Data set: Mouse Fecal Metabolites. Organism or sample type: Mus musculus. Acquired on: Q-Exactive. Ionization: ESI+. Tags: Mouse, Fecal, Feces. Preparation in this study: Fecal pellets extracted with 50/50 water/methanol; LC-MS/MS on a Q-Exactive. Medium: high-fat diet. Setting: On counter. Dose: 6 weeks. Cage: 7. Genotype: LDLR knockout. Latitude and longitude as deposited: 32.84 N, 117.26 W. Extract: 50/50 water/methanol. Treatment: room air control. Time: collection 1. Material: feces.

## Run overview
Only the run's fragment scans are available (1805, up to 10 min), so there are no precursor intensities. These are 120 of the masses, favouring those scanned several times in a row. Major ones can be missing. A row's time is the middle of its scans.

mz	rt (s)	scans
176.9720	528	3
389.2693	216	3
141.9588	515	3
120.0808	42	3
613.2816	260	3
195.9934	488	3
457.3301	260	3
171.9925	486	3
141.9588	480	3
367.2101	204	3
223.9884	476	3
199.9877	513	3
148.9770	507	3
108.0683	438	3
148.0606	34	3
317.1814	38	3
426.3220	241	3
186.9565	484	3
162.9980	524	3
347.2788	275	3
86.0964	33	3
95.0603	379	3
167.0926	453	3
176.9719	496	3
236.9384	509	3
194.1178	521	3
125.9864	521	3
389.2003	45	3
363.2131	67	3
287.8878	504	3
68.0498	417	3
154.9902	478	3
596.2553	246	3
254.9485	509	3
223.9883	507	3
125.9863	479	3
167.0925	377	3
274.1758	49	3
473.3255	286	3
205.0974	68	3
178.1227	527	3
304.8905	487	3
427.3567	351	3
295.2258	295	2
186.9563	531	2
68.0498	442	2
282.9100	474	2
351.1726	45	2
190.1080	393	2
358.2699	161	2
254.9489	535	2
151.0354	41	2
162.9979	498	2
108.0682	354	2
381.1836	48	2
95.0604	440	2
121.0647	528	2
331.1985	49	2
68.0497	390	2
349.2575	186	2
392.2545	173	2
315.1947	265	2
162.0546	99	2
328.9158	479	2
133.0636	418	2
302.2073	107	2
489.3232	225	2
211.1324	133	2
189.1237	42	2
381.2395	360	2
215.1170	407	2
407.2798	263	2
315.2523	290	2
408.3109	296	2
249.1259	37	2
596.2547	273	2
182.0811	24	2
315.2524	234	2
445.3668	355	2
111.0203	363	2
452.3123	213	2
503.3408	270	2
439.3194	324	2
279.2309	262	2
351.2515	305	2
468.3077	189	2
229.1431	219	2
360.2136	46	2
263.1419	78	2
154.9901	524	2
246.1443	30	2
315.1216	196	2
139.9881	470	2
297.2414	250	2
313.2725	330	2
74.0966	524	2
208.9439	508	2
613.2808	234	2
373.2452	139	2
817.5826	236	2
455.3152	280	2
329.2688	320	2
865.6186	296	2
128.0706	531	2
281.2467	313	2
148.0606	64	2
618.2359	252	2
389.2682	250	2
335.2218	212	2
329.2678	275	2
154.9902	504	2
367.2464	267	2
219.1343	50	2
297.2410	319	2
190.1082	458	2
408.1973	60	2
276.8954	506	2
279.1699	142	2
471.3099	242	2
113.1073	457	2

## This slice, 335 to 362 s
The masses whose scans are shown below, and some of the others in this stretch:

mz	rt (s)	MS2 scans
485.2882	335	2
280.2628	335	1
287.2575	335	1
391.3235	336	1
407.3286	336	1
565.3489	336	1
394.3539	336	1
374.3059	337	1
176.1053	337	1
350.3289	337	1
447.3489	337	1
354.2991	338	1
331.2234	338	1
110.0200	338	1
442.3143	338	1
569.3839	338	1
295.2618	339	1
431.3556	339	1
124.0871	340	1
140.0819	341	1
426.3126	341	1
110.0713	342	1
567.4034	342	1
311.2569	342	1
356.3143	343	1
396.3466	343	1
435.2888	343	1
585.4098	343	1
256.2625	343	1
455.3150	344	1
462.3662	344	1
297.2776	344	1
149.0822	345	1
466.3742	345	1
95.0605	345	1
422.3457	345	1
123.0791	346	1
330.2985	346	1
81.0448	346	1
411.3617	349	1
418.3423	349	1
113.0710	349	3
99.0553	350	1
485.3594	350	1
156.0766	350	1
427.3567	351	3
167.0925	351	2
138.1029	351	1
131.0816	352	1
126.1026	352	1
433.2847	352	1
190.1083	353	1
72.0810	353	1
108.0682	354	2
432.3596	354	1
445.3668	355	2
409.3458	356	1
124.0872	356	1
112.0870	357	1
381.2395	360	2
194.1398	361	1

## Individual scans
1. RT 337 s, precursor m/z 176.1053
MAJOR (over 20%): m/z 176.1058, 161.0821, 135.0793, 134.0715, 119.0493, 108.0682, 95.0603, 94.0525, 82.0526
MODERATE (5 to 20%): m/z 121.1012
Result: Best ion formula, uncertain: C11H14NO+. A better scan would help confirm this.
Fragment ions:
119.0493 C8H7O+
121.1012 C9H13+
135.0793 C9H11O+
176.1058 C11H14NO+ (precursor)

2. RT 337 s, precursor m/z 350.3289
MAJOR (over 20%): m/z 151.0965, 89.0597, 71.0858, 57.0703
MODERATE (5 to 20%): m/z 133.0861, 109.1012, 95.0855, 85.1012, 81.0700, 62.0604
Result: [M+NH4]+ of C19H40O4; a weak lead is 2-[2-(2-tridecoxyethoxy)ethoxy]ethanol, CCCCCCCCCCCCCOCCOCCOCCO or something close to it.
Fragment ions:
57.0703 C4H9+
71.0858 C5H11+
81.0700 C6H9+
85.1012 C6H13+
95.0855 C7H11+
109.1012 C8H13+
151.0965 C6H15O4+

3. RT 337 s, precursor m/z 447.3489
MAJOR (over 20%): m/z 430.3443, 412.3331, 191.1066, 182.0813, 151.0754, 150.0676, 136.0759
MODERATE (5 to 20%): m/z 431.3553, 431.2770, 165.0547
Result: Likely formula C28H46O4 ([M+H]+, ion C28H47O4+).
Fragment ions:
151.0754 C9H11O2+
165.0547 C9H9O3+
191.1066 C12H15O2+
Ranked candidates for C28H46O4 [M+H]+:
0.48 13'-Carboxy-gamma-tocopherol, Cc1c(O)cc2c(c1C)OC(C)(CCCC(C)CCCC(C)CCCC(C)C(=O)O)CC2
0.06 COc1cc(C)c2c(c1)CCC(C)(CCCC(C)CCCC(C)CCCC(C)C(=O)O)O2
0.46 not listed

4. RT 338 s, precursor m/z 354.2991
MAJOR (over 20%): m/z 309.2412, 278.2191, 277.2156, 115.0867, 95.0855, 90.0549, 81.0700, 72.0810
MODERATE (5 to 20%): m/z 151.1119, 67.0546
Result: Likely formula C21H39NO3 ([M+H]+, ion C21H40NO3+).
Fragment ions:
67.0546 C5H7+
72.0810 C4H10N+
81.0700 C6H9+
90.0549 C3H8NO2+
95.0855 C7H11+
151.1119 C10H15O+
277.2156 C18H29O2+
309.2412 C19H33O3+

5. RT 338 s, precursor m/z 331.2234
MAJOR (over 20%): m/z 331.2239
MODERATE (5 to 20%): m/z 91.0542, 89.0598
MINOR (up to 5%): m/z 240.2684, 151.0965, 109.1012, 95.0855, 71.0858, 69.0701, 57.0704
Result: Fragments with one fitting formula: 109.1012 C8H13+, 95.0855 C7H11+, 91.0542 C7H7+, 89.0598 C4H9O2+, 71.0858 C5H11+, 69.0701 C5H9+, 57.0704 C4H9+. Often a marker: 91.0542 (benzyl or tropylium), 89.0598 (polyethylene glycol unit); isomers are possible.

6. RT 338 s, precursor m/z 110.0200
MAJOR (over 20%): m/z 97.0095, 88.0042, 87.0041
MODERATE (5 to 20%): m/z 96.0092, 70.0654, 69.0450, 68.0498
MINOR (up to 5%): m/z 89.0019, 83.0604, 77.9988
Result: Reads as inorganic or metal-containing ion. A better scan would help confirm this.

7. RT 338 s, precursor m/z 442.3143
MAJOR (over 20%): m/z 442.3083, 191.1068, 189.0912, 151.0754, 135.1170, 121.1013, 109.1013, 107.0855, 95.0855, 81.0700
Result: Tentative formulas, best first: C24H44NO6+ 0.85. If right, neutral C24H43NO6, [M+H]+. Assuming C24H44NO6+: assigned product ions: 191.1068 C12H15O2+, 189.0912 C12H13O2+, 151.0754 C9H11O2+, 135.1170 C10H15+, 121.1013 C9H13+, 109.1013 C8H13+, 107.0855 C8H11+, 95.0855 C7H11+, 81.0700 C6H9+.

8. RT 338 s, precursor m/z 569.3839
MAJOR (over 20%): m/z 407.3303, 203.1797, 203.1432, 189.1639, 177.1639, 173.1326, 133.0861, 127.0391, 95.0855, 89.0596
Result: Best ion formula, uncertain: C35H53O6+.
Fragment ions:
95.0855 C7H11+
127.0391 C6H7O3+
173.1326 C13H17+
177.1639 C13H21+
189.1639 C14H21+
203.1432 C14H19O+
203.1797 C15H23+
407.3303 C29H43O+

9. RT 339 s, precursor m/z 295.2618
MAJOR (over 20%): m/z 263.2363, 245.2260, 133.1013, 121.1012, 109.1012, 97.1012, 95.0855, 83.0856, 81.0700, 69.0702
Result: Tentatively the lipid FA 18:1;O methyl ester (C19H36O3, [M+H-H2O]+).
Fragment ions:
69.0702 C5H9+
81.0700 C6H9+
83.0856 C6H11+
95.0855 C7H11+
97.1012 C7H13+
109.1012 C8H13+
121.1012 C9H13+
133.1013 C10H13+
245.2260 C18H29+
263.2363 C18H31O+

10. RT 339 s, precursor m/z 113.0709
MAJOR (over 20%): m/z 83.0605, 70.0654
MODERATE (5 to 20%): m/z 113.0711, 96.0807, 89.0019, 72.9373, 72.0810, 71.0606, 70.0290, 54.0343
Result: Likely formula C5H8N2O ([M+H]+, ion C5H9N2O+).
Fragment ions:
54.0343 C3H4N+
70.0290 C3H4NO+
70.0654 C4H8N+
71.0606 C3H7N2+
83.0605 C4H7N2+
113.0711 C5H9N2O+ (precursor)

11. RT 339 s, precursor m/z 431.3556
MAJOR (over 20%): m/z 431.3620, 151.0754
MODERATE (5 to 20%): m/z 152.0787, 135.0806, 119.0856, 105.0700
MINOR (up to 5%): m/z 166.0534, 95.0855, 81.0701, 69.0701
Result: Best ion formula, uncertain: C28H47O3+. A better scan would help confirm this.
Fragment ions:
69.0701 C5H9+
95.0855 C7H11+
105.0700 C8H9+
119.0856 C9H11+
135.0806 C9H11O+
151.0754 C9H11O2+

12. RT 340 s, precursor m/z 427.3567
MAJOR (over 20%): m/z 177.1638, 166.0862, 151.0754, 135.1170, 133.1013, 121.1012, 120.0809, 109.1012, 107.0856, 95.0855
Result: Fragments with one fitting formula: 135.1170 C10H15+, 133.1013 C10H13+, 121.1012 C9H13+, 120.0809 C8H10N+, 109.1012 C8H13+, 107.0856 C8H11+, 95.0855 C7H11+. Often a marker: 120.0809 (phenylalanine immonium); isomers are possible.

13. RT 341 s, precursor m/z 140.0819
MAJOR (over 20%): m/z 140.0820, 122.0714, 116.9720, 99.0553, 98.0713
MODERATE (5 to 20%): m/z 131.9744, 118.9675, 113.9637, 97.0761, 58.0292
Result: Likely formula C6H9N3O ([M+H]+, ion C6H10N3O+).
Fragment ions:
58.0292 C2H4NO+
97.0761 C5H9N2+
98.0713 C4H8N3+
99.0553 C4H7N2O+
122.0714 C6H8N3+
140.0820 C6H10N3O+ (precursor)

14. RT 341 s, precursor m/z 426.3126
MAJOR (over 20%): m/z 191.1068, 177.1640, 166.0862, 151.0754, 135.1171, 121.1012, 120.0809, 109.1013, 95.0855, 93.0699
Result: Tentative formulas, best first: C24H45NO3P+ 0.11. Fragments with one fitting formula: 135.1171 C10H15+, 121.1012 C9H13+, 120.0809 C8H10N+, 109.1013 C8H13+, 95.0855 C7H11+, 93.0699 C7H9+. Often a marker: 120.0809 (phenylalanine immonium); isomers are possible.

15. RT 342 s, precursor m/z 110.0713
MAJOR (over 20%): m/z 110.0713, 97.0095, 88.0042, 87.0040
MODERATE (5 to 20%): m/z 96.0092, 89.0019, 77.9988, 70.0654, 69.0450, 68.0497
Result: Ion formula C5H8N3+; adduct and structure open. A better scan would help confirm this. Much of the strong signal is not assigned to this ion.

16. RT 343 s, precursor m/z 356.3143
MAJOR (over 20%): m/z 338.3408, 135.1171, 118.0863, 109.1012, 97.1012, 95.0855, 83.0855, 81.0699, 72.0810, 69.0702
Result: Likely formula C21H41NO3 ([M+H]+, ion C21H42NO3+).
Fragment ions:
69.0702 C5H9+
72.0810 C4H10N+
81.0699 C6H9+
83.0855 C6H11+
95.0855 C7H11+
97.1012 C7H13+
109.1012 C8H13+
118.0863 C5H12NO2+
135.1171 C10H15+

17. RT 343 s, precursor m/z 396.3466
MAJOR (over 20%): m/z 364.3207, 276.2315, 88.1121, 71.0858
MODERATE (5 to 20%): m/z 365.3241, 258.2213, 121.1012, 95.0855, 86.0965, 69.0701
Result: Likely formula C24H45NO3 ([M+H]+, ion C24H46NO3+).
Fragment ions:
69.0701 C5H9+
71.0858 C5H11+
86.0965 C5H12N+
88.1121 C5H14N+
95.0855 C7H11+
121.1012 C9H13+
364.3207 C23H42NO2+

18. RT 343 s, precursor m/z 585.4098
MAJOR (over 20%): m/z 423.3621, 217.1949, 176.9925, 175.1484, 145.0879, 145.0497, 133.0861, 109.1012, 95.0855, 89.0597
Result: Tentative formulas, best first: C31H57N2O8+ 0.19. Fragments with one fitting formula: 109.1012 C8H13+, 95.0855 C7H11+, 89.0597 C4H9O2+. Often a marker: 89.0597 (polyethylene glycol unit); isomers are possible.

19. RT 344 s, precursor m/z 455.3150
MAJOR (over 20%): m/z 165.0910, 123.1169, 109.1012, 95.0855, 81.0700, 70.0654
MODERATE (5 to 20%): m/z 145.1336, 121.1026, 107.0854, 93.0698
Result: Fragments with one fitting formula: 123.1169 C9H15+, 109.1012 C8H13+, 107.0854 C8H11+, 95.0855 C7H11+, 93.0698 C7H9+, 81.0700 C6H9+, 70.0654 C4H8N+. Often a marker: 70.0654 (proline immonium); isomers are possible.

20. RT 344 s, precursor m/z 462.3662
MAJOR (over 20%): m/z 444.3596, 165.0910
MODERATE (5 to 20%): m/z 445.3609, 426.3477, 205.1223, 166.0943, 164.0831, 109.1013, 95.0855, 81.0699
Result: Likely formula C29H48O4 ([M+H]+, ion C29H49O4+). The selected precursor is its M+1 isotope peak.

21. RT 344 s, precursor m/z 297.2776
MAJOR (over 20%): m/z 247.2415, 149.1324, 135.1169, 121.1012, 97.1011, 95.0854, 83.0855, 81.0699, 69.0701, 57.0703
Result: Tentatively the lipid FA 18:1 methyl ester (C19H36O2, [M+H]+).
Fragment ions:
57.0703 C4H9+
69.0701 C5H9+
81.0699 C6H9+
83.0855 C6H11+
95.0854 C7H11+
97.1011 C7H13+
121.1012 C9H13+
135.1169 C10H15+
149.1324 C11H17+
247.2415 C18H31+

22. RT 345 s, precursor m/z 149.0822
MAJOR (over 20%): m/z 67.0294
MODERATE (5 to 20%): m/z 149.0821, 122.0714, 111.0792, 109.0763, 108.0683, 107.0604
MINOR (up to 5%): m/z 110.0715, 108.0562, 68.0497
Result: Likely formula C7H8N4 ([M+H]+, ion C7H9N4+).
Fragment ions:
67.0294 C3H3N2+
107.0604 C6H7N2+
108.0562 C5H6N3+
109.0763 C6H9N2+
110.0715 C5H8N3+
122.0714 C6H8N3+
149.0821 C7H9N4+ (precursor)
Ranked candidates for C7H8N4 [M+H]+:
0.40 (2,6-dimethylpyrimidin-4-yl)cyanamide, Cc1cc(NC#N)nc(C)n1
0.14 (4,6-Dimethylpyrimidin-2-yl)cyanamide, Cc1cc(C)nc(NC#N)n1
0.10 5,7-dimethyl-[1,2,4]triazolo[1,5-a]pyrimidine, Cc1cc(C)n2ncnc2n1
0.36 not listed

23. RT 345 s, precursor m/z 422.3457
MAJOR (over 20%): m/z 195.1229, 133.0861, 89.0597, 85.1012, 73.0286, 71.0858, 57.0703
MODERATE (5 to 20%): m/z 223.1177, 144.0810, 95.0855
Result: Likely formula C22H44O6 ([M+NH4]+, ion C22H48NO6+).
Fragment ions:
57.0703 C4H9+
71.0858 C5H11+
73.0286 C3H5O2+
85.1012 C6H13+
95.0855 C7H11+
195.1229 C8H19O5+
223.1177 C9H19O6+
Ranked candidates for C22H44O6 [M+NH4]+:
0.20 CCCCCCCCCCCCCOCCOCCOCCOCCOC=O (in silico)
0.80 not listed

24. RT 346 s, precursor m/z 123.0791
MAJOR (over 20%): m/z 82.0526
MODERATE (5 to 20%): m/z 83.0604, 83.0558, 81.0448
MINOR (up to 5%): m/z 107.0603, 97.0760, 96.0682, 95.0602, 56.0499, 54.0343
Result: Fragments with one fitting formula: 83.0604 C4H7N2+, 81.0448 C4H5N2+.

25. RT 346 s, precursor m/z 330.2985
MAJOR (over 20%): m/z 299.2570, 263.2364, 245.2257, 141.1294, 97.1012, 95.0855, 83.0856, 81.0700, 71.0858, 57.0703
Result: Likely formula C19H36O3 ([M+NH4]+, ion C19H40NO3+).
Fragment ions:
57.0703 C4H9+
71.0858 C5H11+
81.0700 C6H9+
83.0856 C6H11+
95.0855 C7H11+
97.1012 C7H13+
245.2257 C18H29+
263.2364 C18H31O+
299.2570 C18H35O3+

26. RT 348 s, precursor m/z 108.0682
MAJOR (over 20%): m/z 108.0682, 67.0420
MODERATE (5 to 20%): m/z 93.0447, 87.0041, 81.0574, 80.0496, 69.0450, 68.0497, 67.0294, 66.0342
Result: Mass differences fit HCN to 81.0574. Fragments with one fitting formula: 80.0496 C5H6N+, 69.0450 C3H5N2+, 68.0497 C4H6N+, 67.0294 C3H3N2+, 66.0342 C4H4N+.

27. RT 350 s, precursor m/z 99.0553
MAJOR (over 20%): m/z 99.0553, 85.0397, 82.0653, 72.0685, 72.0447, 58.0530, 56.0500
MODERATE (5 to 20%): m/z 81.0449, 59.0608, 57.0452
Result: Likely formula C4H6N2O ([M+H]+, ion C4H7N2O+).
Fragment ions:
56.0500 C3H6N+
57.0452 C2H5N2+
72.0447 C3H6NO+
81.0449 C4H5N2+
85.0397 C3H5N2O+
99.0553 C4H7N2O+ (precursor)

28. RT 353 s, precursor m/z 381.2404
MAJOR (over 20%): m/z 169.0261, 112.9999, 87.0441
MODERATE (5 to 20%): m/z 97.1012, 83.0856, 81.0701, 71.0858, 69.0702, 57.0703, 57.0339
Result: Tentative formulas, best first: C18H38O6P+ 0.24. Fragments with one fitting formula: 97.1012 C7H13+, 87.0441 C4H7O2+, 83.0856 C6H11+, 81.0701 C6H9+, 71.0858 C5H11+, 69.0702 C5H9+, 57.0703 C4H9+, 57.0339 C3H5O+.

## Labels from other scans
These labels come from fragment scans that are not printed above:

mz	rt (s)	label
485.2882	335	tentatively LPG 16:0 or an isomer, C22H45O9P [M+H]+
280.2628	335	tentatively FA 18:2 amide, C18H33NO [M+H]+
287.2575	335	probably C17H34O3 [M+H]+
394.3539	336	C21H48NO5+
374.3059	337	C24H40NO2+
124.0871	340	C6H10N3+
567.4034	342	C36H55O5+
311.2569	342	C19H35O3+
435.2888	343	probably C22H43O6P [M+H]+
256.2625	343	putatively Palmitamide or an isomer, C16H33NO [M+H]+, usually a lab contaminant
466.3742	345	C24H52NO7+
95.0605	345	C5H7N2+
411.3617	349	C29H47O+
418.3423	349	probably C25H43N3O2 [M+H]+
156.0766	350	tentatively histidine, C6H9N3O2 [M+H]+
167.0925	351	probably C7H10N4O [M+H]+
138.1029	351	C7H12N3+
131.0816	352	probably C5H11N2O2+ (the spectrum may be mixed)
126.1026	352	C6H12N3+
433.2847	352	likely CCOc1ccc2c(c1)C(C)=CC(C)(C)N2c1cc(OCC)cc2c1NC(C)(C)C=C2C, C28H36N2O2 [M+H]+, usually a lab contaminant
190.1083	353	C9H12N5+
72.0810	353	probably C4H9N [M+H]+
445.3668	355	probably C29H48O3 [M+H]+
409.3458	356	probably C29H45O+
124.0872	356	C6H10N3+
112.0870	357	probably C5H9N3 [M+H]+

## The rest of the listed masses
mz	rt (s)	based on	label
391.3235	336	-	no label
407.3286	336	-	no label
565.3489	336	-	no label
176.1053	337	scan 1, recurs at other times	tentatively C11H14NO+ (perhaps background, or a peak's tail)
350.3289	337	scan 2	tentatively 2-[2-(2-tridecoxyethoxy)ethoxy]ethanol or an isomer, C19H40O4 [M+NH4]+, usually a lab contaminant
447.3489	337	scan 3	probably C28H46O4 [M+H]+
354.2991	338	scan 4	probably C21H39NO3 [M+H]+
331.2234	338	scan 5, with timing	probably [M+2Na-H]+ of the molecule that gives 287.2575 (C17H34O3)
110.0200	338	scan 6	probably an inorganic or metal-containing ion
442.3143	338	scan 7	no label
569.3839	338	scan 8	tentatively C35H53O6+
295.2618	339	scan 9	tentatively FA 18:1;O methyl ester, C19H36O3 [M+H-H2O]+
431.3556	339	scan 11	tentatively C28H47O3+
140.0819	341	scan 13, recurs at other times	probably C6H9N3O [M+H]+ (perhaps background, or a peak's tail)
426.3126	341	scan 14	no label
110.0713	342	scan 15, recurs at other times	probably C5H8N3+ (the spectrum may be mixed) (perhaps background, or a peak's tail)
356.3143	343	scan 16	probably C21H41NO3 [M+H]+
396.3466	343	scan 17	probably C24H45NO3 [M+H]+
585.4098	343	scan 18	no label
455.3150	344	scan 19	no label
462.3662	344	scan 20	perhaps an isotope peak of C29H49O4+
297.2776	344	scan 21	tentatively FA 18:1 methyl ester, C19H36O2 [M+H]+
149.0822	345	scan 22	probably C7H8N4 [M+H]+
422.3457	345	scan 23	probably C22H44O6 [M+NH4]+
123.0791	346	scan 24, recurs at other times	no label (perhaps background, or a peak's tail)
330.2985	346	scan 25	probably C19H36O3 [M+NH4]+
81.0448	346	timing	probably [M+H-H2O]+ of the molecule that gives 99.0553 (C4H6N2O)
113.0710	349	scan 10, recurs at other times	probably C5H8N2O [M+H]+ (perhaps background, or a peak's tail)
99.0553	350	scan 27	probably C4H6N2O [M+H]+
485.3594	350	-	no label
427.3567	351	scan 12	no label
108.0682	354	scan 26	no label
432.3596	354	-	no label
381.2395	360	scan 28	no label
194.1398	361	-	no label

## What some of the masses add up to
- At 335 s, 2 masses probably come from one molecule, C17H34O3: 287.2575 [M+H]+ and 331.2234 [M+2Na-H]+.
- At 350 s, 2 masses probably come from one molecule, C4H6N2O: 99.0553 [M+H]+ and 81.0448 [M+H-H2O]+.